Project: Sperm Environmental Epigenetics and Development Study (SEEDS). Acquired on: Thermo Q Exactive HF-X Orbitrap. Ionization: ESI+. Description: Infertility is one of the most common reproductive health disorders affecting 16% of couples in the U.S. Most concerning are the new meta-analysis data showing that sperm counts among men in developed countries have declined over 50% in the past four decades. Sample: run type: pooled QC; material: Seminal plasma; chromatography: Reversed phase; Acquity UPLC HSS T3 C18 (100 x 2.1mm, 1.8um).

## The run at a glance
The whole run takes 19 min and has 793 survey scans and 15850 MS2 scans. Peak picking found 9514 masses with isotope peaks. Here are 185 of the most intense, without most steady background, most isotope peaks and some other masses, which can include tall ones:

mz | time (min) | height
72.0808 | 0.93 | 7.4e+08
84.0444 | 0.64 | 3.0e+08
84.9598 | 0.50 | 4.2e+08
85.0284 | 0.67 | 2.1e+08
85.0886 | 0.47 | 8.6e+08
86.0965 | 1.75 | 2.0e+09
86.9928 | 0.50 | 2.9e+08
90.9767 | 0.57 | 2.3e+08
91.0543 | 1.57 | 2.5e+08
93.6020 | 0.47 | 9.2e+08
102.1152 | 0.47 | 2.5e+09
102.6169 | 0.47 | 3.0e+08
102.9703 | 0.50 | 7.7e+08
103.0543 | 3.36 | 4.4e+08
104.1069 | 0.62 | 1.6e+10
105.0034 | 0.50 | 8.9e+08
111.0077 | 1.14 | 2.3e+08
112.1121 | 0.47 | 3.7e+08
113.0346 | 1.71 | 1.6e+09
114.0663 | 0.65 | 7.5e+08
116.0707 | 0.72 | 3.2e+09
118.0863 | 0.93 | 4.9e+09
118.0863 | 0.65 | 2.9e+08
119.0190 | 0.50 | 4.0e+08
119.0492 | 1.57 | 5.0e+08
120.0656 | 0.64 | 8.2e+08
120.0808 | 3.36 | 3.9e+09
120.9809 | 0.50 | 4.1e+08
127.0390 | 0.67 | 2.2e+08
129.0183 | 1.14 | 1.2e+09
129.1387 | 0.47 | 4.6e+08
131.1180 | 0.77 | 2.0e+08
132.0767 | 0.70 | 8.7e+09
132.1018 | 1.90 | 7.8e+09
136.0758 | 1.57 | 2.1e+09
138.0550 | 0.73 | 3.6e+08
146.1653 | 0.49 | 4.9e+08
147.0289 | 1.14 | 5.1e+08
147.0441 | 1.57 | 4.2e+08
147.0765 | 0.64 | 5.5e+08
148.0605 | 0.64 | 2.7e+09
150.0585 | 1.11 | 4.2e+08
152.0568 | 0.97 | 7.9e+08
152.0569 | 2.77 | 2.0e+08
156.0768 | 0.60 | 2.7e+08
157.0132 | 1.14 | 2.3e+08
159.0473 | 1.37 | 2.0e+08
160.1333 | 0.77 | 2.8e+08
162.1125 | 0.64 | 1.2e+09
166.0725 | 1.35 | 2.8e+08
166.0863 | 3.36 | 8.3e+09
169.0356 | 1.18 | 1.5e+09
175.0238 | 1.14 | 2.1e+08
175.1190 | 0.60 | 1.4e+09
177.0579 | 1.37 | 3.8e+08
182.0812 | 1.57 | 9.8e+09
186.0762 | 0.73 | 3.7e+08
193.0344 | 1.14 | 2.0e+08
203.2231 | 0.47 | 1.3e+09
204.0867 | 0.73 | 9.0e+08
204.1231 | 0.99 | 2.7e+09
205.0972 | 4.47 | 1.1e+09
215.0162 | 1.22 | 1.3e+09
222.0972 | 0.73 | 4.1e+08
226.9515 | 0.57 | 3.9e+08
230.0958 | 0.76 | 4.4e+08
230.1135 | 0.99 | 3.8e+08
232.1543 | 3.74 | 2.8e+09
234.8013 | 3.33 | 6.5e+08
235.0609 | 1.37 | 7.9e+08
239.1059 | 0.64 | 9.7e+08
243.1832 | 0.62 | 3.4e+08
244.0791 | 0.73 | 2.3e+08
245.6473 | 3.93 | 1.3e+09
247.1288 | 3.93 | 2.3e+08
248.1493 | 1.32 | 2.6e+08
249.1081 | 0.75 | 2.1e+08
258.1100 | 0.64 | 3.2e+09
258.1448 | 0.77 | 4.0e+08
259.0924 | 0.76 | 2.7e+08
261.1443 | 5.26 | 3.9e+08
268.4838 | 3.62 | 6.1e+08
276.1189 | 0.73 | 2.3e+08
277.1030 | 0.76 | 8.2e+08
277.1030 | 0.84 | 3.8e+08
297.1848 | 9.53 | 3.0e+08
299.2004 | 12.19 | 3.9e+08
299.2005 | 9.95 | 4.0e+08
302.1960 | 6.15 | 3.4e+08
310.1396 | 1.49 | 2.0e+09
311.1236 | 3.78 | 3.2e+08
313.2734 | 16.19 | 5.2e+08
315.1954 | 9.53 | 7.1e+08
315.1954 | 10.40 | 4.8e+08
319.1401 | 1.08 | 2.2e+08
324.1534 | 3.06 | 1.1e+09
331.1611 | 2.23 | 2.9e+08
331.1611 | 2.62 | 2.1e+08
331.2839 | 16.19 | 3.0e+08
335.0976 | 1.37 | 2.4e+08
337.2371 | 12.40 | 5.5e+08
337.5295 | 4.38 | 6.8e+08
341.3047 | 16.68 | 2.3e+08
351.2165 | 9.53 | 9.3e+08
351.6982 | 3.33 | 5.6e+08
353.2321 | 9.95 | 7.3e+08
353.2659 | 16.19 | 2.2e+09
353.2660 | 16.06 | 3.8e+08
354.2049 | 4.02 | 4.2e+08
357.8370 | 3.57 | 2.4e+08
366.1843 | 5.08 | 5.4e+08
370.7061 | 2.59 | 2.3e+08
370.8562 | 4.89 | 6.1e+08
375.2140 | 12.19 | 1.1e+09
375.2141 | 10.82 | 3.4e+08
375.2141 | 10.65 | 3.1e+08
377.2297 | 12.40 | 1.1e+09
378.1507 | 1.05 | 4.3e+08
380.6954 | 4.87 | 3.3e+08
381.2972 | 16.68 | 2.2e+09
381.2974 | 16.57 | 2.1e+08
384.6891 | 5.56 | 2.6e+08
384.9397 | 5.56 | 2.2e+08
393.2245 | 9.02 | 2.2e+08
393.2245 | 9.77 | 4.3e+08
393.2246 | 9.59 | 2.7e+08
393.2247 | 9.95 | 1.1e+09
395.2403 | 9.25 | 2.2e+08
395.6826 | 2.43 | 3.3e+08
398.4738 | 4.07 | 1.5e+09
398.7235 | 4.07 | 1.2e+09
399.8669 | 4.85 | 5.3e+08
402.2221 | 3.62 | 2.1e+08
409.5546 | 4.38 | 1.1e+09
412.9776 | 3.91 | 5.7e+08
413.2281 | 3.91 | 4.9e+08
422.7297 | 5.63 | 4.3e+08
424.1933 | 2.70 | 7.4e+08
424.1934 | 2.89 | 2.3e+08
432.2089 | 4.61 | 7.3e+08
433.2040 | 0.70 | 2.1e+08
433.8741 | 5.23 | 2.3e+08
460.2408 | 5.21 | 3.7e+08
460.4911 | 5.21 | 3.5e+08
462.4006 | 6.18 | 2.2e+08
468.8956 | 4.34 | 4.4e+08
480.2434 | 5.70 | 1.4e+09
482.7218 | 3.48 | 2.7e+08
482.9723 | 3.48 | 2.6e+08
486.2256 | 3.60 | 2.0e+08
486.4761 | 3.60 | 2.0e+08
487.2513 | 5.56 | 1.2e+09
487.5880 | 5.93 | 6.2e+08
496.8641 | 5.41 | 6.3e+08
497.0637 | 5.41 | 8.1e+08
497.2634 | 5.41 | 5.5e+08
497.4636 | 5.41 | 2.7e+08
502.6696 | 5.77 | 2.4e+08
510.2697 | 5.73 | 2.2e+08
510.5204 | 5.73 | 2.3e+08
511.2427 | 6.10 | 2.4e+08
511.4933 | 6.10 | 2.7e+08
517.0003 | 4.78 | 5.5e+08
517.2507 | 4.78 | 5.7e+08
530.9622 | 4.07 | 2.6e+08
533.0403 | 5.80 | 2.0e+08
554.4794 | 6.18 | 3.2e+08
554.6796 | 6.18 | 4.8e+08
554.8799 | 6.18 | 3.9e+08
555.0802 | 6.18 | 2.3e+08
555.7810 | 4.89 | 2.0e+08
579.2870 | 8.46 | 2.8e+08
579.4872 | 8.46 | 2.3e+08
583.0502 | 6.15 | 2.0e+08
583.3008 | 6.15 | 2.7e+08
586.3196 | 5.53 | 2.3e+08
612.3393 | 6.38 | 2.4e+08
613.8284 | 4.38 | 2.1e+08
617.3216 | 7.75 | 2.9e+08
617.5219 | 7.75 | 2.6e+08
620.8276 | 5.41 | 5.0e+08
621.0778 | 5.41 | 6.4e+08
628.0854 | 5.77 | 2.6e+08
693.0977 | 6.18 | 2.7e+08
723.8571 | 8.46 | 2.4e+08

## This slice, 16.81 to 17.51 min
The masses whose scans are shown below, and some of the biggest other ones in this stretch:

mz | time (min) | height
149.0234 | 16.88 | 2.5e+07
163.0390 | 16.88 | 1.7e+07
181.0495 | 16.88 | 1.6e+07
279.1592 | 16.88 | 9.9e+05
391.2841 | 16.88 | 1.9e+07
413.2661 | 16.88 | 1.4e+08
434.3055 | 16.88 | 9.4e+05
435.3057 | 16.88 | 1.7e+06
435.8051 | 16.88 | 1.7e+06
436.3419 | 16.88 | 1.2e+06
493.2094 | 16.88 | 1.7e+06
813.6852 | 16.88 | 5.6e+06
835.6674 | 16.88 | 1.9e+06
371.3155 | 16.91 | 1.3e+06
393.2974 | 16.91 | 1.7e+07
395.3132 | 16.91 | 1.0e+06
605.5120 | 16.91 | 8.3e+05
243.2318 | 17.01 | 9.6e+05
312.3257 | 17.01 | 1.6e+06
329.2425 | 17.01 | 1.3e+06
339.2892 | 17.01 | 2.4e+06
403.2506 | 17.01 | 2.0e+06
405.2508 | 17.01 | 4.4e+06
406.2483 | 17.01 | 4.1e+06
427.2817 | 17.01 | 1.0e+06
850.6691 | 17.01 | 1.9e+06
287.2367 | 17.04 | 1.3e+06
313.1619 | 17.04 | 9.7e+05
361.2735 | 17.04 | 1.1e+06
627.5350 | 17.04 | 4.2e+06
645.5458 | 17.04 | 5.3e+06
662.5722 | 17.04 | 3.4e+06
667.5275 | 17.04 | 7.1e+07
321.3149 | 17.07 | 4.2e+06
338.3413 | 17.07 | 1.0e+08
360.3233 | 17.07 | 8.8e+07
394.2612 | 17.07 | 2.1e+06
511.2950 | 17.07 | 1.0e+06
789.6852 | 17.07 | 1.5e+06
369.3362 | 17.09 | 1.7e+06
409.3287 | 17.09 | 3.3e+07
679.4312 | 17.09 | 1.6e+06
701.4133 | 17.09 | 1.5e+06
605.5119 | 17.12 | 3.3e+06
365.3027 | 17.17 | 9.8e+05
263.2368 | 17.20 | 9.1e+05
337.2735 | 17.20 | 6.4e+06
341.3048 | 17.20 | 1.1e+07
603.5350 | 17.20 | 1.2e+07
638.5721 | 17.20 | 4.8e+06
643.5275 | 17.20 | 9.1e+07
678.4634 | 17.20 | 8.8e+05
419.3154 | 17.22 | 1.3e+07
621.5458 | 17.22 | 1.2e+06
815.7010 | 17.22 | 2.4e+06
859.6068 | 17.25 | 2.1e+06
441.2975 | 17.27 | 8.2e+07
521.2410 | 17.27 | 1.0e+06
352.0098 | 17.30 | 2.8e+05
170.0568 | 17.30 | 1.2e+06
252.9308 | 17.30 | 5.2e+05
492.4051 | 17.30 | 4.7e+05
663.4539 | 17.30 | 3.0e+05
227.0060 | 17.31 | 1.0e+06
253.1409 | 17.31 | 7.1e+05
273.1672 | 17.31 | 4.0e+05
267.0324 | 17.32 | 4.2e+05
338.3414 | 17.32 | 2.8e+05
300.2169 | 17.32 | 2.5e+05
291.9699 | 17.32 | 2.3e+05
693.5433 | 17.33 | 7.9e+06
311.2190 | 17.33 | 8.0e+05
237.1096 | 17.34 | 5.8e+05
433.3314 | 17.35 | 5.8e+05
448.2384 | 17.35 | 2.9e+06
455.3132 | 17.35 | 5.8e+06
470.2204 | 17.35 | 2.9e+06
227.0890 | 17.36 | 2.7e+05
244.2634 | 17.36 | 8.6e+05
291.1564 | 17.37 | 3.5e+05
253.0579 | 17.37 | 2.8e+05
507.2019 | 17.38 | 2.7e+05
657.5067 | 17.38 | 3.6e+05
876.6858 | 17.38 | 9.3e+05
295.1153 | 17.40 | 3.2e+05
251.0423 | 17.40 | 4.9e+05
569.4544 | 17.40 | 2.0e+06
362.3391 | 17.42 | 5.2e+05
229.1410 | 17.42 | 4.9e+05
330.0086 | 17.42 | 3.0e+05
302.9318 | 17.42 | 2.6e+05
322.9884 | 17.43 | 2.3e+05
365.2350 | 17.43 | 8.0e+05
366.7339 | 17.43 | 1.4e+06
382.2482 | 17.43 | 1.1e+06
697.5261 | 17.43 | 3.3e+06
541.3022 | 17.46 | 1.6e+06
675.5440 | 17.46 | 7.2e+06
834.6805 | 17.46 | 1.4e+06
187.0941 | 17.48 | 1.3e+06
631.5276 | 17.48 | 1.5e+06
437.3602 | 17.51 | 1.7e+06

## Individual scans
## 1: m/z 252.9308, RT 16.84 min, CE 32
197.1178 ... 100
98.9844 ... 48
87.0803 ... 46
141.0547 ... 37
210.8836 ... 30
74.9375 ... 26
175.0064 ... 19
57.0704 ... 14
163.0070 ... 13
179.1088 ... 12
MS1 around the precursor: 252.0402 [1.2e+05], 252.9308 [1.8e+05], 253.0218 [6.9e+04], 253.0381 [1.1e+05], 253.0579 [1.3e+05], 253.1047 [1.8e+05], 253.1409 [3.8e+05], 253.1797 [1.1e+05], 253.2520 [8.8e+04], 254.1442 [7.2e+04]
Formula: undetermined. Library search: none. The spectrum may be mixed.

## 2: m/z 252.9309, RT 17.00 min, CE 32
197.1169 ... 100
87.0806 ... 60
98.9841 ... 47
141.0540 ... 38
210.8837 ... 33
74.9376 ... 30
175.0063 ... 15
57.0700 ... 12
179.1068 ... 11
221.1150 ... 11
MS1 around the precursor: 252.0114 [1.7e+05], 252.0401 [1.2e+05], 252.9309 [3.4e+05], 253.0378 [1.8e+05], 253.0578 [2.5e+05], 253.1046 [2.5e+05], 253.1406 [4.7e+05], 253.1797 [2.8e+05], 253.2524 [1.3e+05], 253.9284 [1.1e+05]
Neutral losses: C3H6 to 210.8837. Formula: undetermined. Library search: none. The spectrum may be mixed.

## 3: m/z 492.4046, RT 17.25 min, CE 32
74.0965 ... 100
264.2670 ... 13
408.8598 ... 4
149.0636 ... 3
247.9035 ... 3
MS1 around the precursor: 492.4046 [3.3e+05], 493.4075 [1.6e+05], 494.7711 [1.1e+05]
Small ions: 74.0965 C4H12N+. Candidate ion formulas, none certain: C30H54NO4+ 0.41. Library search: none.

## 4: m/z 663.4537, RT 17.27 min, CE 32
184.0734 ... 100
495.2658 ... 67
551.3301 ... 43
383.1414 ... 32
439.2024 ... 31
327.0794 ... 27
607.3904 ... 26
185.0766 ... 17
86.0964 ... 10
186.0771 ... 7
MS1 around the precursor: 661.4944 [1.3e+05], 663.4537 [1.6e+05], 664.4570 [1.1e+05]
Neutral losses: C4H8 to 607.3904. Small ions: 86.0964 C5H12N+. Formula: undetermined. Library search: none.

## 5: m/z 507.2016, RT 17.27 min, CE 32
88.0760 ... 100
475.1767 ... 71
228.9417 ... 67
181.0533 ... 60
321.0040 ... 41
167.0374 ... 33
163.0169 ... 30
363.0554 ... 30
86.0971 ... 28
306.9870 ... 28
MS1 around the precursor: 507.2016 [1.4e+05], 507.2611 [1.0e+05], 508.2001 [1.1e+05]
Neutral losses: CH4O to 475.1767. Small ions: 88.0760 C4H10NO+, 86.0971 C5H12N+. Commonly read as 86.0971 (leucine or isoleucine immonium), though other structures fit. Formula: undetermined. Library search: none.

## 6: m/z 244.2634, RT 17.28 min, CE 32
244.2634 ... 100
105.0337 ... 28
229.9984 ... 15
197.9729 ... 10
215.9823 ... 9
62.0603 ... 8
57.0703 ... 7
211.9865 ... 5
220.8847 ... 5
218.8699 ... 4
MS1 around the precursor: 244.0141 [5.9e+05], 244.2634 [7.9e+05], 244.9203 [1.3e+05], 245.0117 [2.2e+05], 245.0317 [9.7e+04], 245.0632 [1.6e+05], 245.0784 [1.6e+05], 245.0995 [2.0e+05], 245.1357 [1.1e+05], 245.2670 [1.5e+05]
Fragments: 62.0603 C2H8NO+, 57.0703 C4H9+. C15H34NO+; most likely C15H33NO as [M+H]+. No structure assigned. The spectrum may be mixed.

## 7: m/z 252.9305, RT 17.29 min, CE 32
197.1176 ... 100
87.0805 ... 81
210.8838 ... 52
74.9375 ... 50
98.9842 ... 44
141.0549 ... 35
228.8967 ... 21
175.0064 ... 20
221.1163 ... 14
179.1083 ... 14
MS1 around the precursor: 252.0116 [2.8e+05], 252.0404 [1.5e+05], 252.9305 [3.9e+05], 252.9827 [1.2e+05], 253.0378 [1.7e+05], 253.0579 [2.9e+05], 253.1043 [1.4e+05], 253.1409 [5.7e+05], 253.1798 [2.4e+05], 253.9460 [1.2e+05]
Neutral losses: C3H6 to 210.8838. Formula: undetermined. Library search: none. The spectrum may be mixed.

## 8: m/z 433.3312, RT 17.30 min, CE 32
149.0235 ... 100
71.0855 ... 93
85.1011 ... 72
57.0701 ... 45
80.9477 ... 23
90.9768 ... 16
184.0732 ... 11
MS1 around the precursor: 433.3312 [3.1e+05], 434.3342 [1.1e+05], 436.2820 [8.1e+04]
Assigned product ions: 149.0235 C8H5O3+, 85.1011 C6H13+, 71.0855 C5H11+. C27H45O4+; most likely C27H44O4 as [M+H]+. No structure assigned. Class: Benzene and substituted derivatives.
Ranked candidates for C27H44O4 [M+H]+: 14% CC(C)CCCCCCCOC(=O)c1ccccc1C(=O)OCCCCCCC(C)C; 9% 2-O-decyl 1-O-nonyl benzene-1,2-dicarboxylate, CCCCCCCCCCOC(=O)c1ccccc1C(=O)OCCCCCCCCC; 77% not listed

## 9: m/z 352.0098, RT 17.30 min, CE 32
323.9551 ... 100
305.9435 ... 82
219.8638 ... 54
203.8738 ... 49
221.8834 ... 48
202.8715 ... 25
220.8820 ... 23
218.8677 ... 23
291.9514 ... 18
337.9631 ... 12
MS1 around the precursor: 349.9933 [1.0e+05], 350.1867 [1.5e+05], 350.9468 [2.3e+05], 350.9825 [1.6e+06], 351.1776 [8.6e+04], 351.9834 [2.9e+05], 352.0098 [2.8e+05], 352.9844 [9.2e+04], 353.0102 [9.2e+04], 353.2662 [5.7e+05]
Reads as inorganic or metal-containing ion. The spectrum may be mixed.

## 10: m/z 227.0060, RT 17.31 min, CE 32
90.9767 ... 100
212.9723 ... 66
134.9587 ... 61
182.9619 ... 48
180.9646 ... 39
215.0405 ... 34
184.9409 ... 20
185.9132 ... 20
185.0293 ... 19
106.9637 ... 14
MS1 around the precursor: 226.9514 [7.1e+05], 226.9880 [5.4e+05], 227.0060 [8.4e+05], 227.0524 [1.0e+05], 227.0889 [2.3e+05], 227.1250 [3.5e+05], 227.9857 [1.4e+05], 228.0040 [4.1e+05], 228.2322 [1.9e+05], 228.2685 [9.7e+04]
Reads as inorganic or metal-containing ion. The spectrum may be mixed.

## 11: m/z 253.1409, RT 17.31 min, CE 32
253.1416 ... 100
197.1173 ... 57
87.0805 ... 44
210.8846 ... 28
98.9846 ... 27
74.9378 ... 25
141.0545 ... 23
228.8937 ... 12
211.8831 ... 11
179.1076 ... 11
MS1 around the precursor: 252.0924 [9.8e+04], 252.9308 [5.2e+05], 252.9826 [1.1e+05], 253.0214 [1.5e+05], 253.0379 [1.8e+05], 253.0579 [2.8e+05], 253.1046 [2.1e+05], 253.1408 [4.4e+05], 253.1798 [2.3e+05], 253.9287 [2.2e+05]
Best ion formula, uncertain: C12H22NaO4+. This spectrum alone may not be enough to confirm it. The spectrum may be mixed.

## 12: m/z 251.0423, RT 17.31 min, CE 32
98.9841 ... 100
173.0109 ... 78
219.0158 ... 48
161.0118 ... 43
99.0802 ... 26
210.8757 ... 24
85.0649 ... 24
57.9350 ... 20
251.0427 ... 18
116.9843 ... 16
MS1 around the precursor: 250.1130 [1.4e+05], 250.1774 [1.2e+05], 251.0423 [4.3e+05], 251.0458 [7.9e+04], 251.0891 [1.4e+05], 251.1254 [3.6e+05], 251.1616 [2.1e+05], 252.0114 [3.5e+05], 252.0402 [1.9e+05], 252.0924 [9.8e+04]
Neutral losses: CH4O to 219.0158. Small ions: 99.0802 C6H11O+, 85.0649 C5H9O+. Formula: undetermined. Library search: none. The spectrum may be mixed.

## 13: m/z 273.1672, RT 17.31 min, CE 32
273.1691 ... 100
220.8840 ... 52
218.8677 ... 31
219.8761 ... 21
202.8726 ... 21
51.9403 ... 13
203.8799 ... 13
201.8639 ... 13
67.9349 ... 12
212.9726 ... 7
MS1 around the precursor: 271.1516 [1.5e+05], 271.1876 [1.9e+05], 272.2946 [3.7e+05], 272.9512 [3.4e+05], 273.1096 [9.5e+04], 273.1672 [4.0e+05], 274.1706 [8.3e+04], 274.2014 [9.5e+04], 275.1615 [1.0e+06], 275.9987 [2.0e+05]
Reads as inorganic or metal-containing ion. The spectrum may be mixed.

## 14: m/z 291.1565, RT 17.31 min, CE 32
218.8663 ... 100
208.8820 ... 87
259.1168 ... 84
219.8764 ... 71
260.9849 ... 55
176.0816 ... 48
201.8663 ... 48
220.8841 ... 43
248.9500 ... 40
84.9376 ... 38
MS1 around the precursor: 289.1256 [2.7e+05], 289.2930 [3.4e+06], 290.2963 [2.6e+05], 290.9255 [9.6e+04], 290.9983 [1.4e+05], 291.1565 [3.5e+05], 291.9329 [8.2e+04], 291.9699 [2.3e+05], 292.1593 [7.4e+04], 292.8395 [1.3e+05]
Reads as inorganic or metal-containing ion.

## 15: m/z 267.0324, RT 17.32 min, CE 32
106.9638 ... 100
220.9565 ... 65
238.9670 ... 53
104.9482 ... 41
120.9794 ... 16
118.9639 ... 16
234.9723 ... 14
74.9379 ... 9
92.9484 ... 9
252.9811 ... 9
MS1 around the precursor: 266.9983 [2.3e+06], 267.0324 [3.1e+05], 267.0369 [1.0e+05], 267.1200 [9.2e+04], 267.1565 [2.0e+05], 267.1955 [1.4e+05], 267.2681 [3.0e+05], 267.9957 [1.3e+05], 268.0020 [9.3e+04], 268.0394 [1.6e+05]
Reads as inorganic or metal-containing ion. The spectrum may be mixed.

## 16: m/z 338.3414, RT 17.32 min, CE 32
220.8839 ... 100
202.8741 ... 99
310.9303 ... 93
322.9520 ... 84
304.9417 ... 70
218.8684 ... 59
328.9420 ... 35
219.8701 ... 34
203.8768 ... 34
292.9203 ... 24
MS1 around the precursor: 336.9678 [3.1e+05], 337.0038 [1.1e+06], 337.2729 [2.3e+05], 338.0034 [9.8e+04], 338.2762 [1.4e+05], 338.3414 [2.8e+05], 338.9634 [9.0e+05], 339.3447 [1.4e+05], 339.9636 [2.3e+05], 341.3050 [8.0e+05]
Best ion formula, uncertain: C22H44NO+. Much of the strong signal is not assigned to this ion. The spectrum may be mixed.

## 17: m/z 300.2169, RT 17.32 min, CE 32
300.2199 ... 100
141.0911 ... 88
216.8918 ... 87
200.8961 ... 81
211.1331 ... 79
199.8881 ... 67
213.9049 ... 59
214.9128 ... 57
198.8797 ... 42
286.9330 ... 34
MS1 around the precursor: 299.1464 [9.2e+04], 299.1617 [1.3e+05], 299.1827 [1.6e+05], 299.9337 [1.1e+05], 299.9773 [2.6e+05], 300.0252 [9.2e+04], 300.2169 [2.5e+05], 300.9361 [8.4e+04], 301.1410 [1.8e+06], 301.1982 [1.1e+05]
Small ions: 141.0911 C8H13O2+. Formula: undetermined. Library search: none. The spectrum may be mixed.

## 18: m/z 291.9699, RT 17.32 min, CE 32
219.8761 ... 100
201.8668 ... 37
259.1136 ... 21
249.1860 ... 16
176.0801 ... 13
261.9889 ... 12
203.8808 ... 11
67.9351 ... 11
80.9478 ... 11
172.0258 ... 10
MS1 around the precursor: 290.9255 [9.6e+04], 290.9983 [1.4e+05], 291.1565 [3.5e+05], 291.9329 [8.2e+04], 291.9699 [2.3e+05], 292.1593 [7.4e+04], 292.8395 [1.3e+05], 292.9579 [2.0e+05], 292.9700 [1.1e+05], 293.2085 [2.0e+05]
Reads as inorganic or metal-containing ion.

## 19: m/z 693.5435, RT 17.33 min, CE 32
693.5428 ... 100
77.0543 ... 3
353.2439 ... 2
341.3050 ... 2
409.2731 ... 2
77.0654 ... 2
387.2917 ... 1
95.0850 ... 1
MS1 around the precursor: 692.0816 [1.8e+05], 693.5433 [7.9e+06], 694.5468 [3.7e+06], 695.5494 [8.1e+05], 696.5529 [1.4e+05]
Best ion formula, uncertain: C43H74NaO5+. This scan alone may not settle the call.

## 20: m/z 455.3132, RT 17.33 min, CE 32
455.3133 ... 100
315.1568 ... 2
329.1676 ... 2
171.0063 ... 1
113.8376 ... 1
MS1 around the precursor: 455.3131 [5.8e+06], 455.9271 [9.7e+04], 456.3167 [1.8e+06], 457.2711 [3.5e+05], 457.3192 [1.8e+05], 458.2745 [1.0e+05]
Appears at about the same time as scan 8, and together they fit one molecule, C27H44O4, as [M+H]+ there and [M+Na]+ here. That would make the ion C27H44NaO4+.
Ranked candidates for C27H44O4 [M+Na]+: 29% 2-O-decyl 1-O-nonyl benzene-1,2-dicarboxylate, CCCCCCCCCCOC(=O)c1ccccc1C(=O)OCCCCCCCCC; 9% CC(C)CCCCCCCOC(=O)c1ccccc1C(=O)OCCCCCCC(C)C; 8% 2-O-(8-methylnonyl) 1-O-nonyl benzene-1,2-dicarboxylate, CCCCCCCCCOC(=O)c1ccccc1C(=O)OCCCCCCCC(C)C; 5% 1-O-decyl 2-O-(7-methyloctyl) benzene-1,2-dicarboxylate, CCCCCCCCCCOC(=O)c1ccccc1C(=O)OCCCCCCC(C)C; 49% not listed

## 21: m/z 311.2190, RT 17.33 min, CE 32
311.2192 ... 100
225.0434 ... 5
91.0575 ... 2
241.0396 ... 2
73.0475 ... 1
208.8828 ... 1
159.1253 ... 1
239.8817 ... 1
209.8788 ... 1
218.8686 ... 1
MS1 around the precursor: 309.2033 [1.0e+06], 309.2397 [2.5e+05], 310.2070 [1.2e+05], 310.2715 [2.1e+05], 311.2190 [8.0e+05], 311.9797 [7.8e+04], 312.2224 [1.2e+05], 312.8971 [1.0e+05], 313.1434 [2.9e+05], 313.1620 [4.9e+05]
Probably not a sample metabolite as such: magnesium adduct ion, MgC18H32ONa+.

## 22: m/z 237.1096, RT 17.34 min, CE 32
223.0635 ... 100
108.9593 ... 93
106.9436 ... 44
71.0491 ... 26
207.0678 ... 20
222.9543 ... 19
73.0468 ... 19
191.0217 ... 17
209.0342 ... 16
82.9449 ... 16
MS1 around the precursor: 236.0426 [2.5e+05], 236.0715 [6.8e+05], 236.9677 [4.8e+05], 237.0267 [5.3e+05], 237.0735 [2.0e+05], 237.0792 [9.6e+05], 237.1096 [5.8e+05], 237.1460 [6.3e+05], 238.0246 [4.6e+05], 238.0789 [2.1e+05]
Reads as siloxane background ion. This scan alone may not settle the call. The spectrum may be mixed.

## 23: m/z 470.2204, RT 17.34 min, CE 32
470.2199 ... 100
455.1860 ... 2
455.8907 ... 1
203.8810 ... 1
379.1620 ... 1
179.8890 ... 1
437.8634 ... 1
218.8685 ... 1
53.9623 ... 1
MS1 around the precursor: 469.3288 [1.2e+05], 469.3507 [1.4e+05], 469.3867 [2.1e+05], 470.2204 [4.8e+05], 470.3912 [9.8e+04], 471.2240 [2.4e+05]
Composition C30H29N3NaO+; not identified further. This ion alone may not settle the call.

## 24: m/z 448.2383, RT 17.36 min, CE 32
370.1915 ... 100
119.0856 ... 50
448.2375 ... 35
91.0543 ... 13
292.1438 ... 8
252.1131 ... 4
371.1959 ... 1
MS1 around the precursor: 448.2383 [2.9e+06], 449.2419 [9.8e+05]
2-(2H-Benzotriazol-2-yl)-4,6-bis(1-methyl-1-phenylethyl)phenol, C30H29N3O, [M+H]+, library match (level 2). SMILES CC(C)(c1ccccc1)c1cc(-n2nc3ccccc3n2)c(O)c(C(C)(C)c2ccccc2)c1

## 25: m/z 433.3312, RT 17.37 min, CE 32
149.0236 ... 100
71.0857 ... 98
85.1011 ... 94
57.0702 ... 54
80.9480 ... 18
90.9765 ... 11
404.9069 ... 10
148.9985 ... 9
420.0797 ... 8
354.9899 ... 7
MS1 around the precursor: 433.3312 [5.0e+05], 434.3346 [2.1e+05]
Fragment formulas: 149.0236 C8H5O3+, 85.1011 C6H13+, 71.0857 C5H11+, 57.0702 C4H9+. C27H45O4+; most likely C27H44O4 as [M+H]+. No structure assigned. Class: Benzene and substituted derivatives.
Ranked candidates for C27H44O4 [M+H]+: 14% CC(C)CCCCCCCOC(=O)c1ccccc1C(=O)OCCCCCCC(C)C; 9% 2-O-decyl 1-O-nonyl benzene-1,2-dicarboxylate, CCCCCCCCCCOC(=O)c1ccccc1C(=O)OCCCCCCCCC; 77% not listed

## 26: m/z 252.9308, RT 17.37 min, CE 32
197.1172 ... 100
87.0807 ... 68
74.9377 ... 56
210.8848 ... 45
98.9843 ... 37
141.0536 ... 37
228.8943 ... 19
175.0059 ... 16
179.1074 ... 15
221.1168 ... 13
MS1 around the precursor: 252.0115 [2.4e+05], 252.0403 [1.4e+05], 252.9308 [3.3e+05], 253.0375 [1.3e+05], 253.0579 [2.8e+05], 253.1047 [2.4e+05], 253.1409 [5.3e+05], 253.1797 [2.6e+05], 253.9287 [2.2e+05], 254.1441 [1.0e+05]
Neutral losses: C3H6 to 210.8848. Formula: undetermined. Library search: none. The spectrum may be mixed.

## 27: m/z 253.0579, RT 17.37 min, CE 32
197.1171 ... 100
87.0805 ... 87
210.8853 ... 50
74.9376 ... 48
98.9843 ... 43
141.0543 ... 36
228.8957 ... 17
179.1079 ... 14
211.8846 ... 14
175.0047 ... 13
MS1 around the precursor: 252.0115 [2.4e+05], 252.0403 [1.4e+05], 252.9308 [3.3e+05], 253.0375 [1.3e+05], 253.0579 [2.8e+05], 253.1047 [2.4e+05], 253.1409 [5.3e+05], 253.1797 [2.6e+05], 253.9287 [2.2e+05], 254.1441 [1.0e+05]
Small ions: 141.0543 C7H9O3+, 87.0805 C5H11O+. Formula: undetermined. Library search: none. The spectrum may be mixed.

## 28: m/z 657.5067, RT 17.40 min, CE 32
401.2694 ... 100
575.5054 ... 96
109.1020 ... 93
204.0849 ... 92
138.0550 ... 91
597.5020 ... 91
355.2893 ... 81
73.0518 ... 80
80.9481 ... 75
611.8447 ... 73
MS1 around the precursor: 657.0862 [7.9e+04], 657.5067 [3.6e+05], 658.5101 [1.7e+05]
Assigned ions: 575.5054 C37H67O4+, 109.1020 C8H13+. Best ion formula, uncertain: C39H70NaO6+.

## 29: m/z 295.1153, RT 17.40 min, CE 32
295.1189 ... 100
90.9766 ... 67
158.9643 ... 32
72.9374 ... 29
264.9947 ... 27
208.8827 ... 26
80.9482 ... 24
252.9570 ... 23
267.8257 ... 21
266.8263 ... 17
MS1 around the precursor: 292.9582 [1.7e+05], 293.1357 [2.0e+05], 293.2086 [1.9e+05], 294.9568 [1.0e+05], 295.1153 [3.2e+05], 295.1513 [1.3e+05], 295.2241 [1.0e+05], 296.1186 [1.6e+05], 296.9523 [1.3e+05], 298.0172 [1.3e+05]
Reads as inorganic or metal-containing ion. The spectrum may be mixed.

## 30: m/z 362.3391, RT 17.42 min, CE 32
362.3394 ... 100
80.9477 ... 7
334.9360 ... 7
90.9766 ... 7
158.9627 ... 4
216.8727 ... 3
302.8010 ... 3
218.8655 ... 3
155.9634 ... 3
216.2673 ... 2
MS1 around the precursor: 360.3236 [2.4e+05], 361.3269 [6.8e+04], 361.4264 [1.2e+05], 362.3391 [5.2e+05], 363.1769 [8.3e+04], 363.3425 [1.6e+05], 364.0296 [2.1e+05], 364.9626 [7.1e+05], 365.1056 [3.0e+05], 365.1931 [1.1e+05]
Composition C22H45NNaO+; not identified further. This ion alone may not settle the call.

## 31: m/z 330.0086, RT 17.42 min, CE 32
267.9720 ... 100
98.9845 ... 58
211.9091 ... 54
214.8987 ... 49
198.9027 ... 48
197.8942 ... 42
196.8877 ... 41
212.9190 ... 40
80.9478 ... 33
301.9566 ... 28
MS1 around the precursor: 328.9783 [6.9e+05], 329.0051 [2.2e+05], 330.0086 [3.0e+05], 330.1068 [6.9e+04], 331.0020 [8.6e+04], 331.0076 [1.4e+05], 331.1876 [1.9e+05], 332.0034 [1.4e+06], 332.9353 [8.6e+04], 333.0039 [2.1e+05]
Reads as inorganic or metal-containing ion.

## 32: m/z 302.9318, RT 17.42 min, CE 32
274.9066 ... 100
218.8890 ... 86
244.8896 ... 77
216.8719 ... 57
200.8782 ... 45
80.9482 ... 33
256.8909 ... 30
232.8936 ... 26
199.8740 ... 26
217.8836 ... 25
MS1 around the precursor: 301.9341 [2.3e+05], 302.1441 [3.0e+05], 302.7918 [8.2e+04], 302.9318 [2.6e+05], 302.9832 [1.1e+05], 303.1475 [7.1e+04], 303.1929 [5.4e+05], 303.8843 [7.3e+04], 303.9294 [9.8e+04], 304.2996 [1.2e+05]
Reads as inorganic or metal-containing ion. The spectrum may be mixed.

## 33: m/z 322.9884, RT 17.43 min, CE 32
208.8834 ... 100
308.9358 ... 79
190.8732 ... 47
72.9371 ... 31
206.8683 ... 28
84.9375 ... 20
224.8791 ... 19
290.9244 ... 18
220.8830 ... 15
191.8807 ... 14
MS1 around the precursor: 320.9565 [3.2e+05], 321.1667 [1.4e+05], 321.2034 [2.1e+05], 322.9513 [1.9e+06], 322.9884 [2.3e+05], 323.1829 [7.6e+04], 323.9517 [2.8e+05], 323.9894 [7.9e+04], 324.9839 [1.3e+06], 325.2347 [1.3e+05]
Reads as inorganic or metal-containing ion. The spectrum may be mixed.

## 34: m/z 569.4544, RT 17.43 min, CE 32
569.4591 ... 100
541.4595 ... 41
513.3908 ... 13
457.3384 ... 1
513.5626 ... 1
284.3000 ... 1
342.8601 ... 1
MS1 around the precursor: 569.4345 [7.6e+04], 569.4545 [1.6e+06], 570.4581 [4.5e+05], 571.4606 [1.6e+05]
Neutral losses: CO to 541.4595, C4H8 to 513.3908. Candidate ion formulas, none certain: C35H62NaO4+ 0.28. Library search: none.

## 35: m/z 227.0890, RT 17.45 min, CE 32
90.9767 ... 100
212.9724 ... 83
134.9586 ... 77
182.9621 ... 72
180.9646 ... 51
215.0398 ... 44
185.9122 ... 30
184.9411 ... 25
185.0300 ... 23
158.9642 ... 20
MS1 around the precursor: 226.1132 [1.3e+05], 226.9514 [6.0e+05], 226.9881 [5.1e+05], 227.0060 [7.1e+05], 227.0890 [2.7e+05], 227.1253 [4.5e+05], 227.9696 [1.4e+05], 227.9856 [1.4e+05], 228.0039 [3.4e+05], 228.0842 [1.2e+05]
Reads as inorganic or metal-containing ion. The spectrum may be mixed.

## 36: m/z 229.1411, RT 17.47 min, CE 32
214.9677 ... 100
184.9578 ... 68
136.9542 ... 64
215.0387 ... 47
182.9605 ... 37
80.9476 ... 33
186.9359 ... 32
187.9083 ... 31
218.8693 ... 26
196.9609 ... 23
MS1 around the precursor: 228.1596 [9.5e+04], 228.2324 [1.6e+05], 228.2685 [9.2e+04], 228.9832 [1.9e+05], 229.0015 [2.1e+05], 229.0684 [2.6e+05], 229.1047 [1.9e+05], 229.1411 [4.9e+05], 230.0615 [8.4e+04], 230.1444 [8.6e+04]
Reads as inorganic or metal-containing ion. The spectrum may be mixed.

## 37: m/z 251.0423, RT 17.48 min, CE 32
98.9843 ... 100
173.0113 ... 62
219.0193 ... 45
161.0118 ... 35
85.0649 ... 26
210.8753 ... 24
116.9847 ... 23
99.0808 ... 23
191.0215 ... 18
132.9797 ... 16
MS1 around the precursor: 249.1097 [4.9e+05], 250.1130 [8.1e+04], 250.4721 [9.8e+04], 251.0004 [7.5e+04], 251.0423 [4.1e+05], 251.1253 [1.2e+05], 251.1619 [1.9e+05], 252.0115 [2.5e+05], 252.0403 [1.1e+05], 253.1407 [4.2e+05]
Small ions: 99.0808 C6H11O+, 85.0649 C5H9O+. Formula: undetermined. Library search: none. The spectrum may be mixed.

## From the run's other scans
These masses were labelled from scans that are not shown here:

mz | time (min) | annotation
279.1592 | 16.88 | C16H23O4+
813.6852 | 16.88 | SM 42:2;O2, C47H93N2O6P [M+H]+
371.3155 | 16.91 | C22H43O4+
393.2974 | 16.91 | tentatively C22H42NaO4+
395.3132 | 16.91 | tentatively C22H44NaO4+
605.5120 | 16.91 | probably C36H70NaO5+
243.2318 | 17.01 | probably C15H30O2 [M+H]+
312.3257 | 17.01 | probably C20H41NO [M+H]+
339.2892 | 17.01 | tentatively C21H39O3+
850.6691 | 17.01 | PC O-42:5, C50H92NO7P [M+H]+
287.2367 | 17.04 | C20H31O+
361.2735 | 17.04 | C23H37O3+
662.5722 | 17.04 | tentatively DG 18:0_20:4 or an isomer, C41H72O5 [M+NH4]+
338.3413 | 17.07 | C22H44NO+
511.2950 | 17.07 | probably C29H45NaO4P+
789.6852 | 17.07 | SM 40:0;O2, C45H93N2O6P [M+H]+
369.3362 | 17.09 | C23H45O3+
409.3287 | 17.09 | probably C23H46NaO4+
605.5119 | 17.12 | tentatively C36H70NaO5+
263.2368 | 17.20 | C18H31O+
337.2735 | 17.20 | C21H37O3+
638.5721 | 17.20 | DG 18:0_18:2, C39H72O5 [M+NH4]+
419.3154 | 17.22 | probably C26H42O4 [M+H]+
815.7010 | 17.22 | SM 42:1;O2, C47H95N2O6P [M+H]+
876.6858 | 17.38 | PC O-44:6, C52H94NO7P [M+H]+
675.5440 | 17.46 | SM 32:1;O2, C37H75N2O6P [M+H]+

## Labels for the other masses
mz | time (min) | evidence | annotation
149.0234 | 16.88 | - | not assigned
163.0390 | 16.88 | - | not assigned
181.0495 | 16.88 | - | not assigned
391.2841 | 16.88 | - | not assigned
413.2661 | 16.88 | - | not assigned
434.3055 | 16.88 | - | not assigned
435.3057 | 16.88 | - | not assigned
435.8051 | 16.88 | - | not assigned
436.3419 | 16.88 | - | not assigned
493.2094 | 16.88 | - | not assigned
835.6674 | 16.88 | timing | probably [M+Na]+ of the molecule that gives 813.6852 (SM 42:2;O2)
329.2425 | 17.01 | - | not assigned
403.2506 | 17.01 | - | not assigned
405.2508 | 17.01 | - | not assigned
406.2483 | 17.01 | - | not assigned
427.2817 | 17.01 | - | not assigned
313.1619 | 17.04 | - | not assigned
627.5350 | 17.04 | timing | probably [M+H-H2O]+ of the molecule that gives 662.5722 (tentatively DG 18:0_20:4 or an isomer)
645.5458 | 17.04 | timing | probably [M+H]+ of the molecule that gives 662.5722 (tentatively DG 18:0_20:4 or an isomer)
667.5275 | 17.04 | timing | probably [M+Na]+ of the molecule that gives 662.5722 (tentatively DG 18:0_20:4 or an isomer)
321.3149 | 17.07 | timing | probably [M+H-NH3]+ of the molecule that gives 338.3413 (C22H43NO)
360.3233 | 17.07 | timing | probably [M+Na]+ of the molecule that gives 338.3413 (C22H43NO)
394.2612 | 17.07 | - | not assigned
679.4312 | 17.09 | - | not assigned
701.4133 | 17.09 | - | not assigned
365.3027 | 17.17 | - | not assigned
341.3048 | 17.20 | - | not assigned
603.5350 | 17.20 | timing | probably [M+H-H2O]+ of the molecule that gives 638.5721 (DG 18:0_18:2)
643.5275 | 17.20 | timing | probably [M+Na]+ of the molecule that gives 638.5721 (DG 18:0_18:2)
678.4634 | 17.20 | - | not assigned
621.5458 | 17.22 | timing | probably [M+H]+ of the molecule that gives 638.5721 (DG 18:0_18:2)
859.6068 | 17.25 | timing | probably [2M+Na]+ of the molecule that gives 419.3154 (C26H42O4)
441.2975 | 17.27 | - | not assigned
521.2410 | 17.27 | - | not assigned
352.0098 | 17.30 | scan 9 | probably an inorganic or metal-containing ion
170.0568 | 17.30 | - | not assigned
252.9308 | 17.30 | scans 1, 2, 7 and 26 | not assigned
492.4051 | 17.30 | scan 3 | not assigned
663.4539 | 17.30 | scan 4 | not assigned
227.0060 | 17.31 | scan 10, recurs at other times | probably an inorganic or metal-containing ion (perhaps background, or a peak's tail)
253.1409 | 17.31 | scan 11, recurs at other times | tentatively C12H22NaO4+ (the spectrum may be mixed) (perhaps background, or a peak's tail)
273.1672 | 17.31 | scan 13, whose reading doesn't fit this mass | not assigned
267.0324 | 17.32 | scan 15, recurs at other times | probably an inorganic or metal-containing ion (perhaps background, or a peak's tail)
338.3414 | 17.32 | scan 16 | tentatively C22H44NO+ (the spectrum may be mixed)
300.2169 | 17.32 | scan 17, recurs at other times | not assigned (perhaps background, or a peak's tail)
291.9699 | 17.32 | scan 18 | probably an inorganic or metal-containing ion
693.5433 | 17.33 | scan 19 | tentatively C43H74NaO5+
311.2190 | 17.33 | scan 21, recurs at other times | probably a magnesium adduct ion (perhaps background, or a peak's tail)
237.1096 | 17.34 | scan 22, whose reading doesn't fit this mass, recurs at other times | not assigned (perhaps background, or a peak's tail)
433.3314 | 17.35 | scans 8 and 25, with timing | probably [M+H]+ of the molecule that gives 455.3132 (C27H44O4)
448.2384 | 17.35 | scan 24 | putatively 2-(2H-Benzotriazol-2-yl)-4,6-bis(1-methyl-1-phenylethyl)phenol, C30H29N3O [M+H]+, usually a lab contaminant
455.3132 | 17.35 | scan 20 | probably C27H44O4 [M+Na]+
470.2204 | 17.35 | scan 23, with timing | probably [M+Na]+ of the molecule that gives 448.2384 (C30H29N3O), usually a lab contaminant
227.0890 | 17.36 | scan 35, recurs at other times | probably an inorganic or metal-containing ion (perhaps background, or a peak's tail)
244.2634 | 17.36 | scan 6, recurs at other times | probably C15H33NO [M+H]+ (the spectrum may be mixed) (perhaps background, or a peak's tail)
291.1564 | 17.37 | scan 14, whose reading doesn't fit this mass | not assigned
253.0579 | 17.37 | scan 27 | not assigned
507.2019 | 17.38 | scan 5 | not assigned
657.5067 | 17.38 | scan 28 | tentatively C39H70NaO6+
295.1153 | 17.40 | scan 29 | probably an inorganic or metal-containing ion
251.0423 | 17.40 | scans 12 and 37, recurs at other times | not assigned (perhaps background, or a peak's tail)
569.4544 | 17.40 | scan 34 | not assigned
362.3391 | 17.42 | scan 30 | probably C22H45NNaO+
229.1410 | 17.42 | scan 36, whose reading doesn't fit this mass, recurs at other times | not assigned (perhaps background, or a peak's tail)
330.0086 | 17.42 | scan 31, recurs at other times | probably an inorganic or metal-containing ion (perhaps background, or a peak's tail)
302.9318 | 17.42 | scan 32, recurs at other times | probably an inorganic or metal-containing ion (perhaps background, or a peak's tail)
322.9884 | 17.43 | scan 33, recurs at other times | probably an inorganic or metal-containing ion (perhaps background, or a peak's tail)
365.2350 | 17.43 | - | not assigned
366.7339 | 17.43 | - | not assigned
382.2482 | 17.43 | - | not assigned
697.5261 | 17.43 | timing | probably [M+Na]+ of the molecule that gives 675.5440 (SM 32:1;O2)
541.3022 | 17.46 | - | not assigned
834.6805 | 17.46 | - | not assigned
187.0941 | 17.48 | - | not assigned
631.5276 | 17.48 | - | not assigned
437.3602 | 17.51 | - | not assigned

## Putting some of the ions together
- At 16.88 min, 2 masses probably come from one molecule, SM 42:2;O2 (C47H93N2O6P): 813.6852 [M+H]+ and 835.6674 [M+Na]+.
- At 17.04 min, 4 masses probably come from one molecule, tentatively DG 18:0_20:4 or an isomer (C41H72O5): 662.5722 [M+NH4]+, 645.5458 [M+H]+, 667.5275 [M+Na]+ and 627.5350 [M+H-H2O]+.
- At 17.07 min, 3 masses probably come from one molecule, C22H43NO: 338.3413 [M+H]+, 360.3233 [M+Na]+ and 321.3149 [M+H-NH3]+.
- At 17.20 min, 4 masses probably come from one molecule, DG 18:0_18:2 (C39H72O5): 638.5721 [M+NH4]+, 621.5458 [M+H]+, 643.5275 [M+Na]+ and 603.5350 [M+H-H2O]+.
- At 17.22 min, 2 masses probably come from one molecule, C26H42O4: 419.3154 [M+H]+ and 859.6068 [2M+Na]+.
- At 17.35 min, 2 masses probably come from one molecule, putatively 2-(2H-Benzotriazol-2-yl)-4,6-bis(1-methyl-1-phenylethyl)phenol (C30H29N3O), usually a lab contaminant: 448.2384 [M+H]+ and 470.2204 [M+Na]+.
- At 17.35 min, 2 masses probably come from one molecule, C27H44O4: 455.3132 [M+Na]+ and 433.3314 [M+H]+.
- At 17.46 min, 2 masses probably come from one molecule, SM 32:1;O2 (C37H75N2O6P): 675.5440 [M+H]+ and 697.5261 [M+Na]+.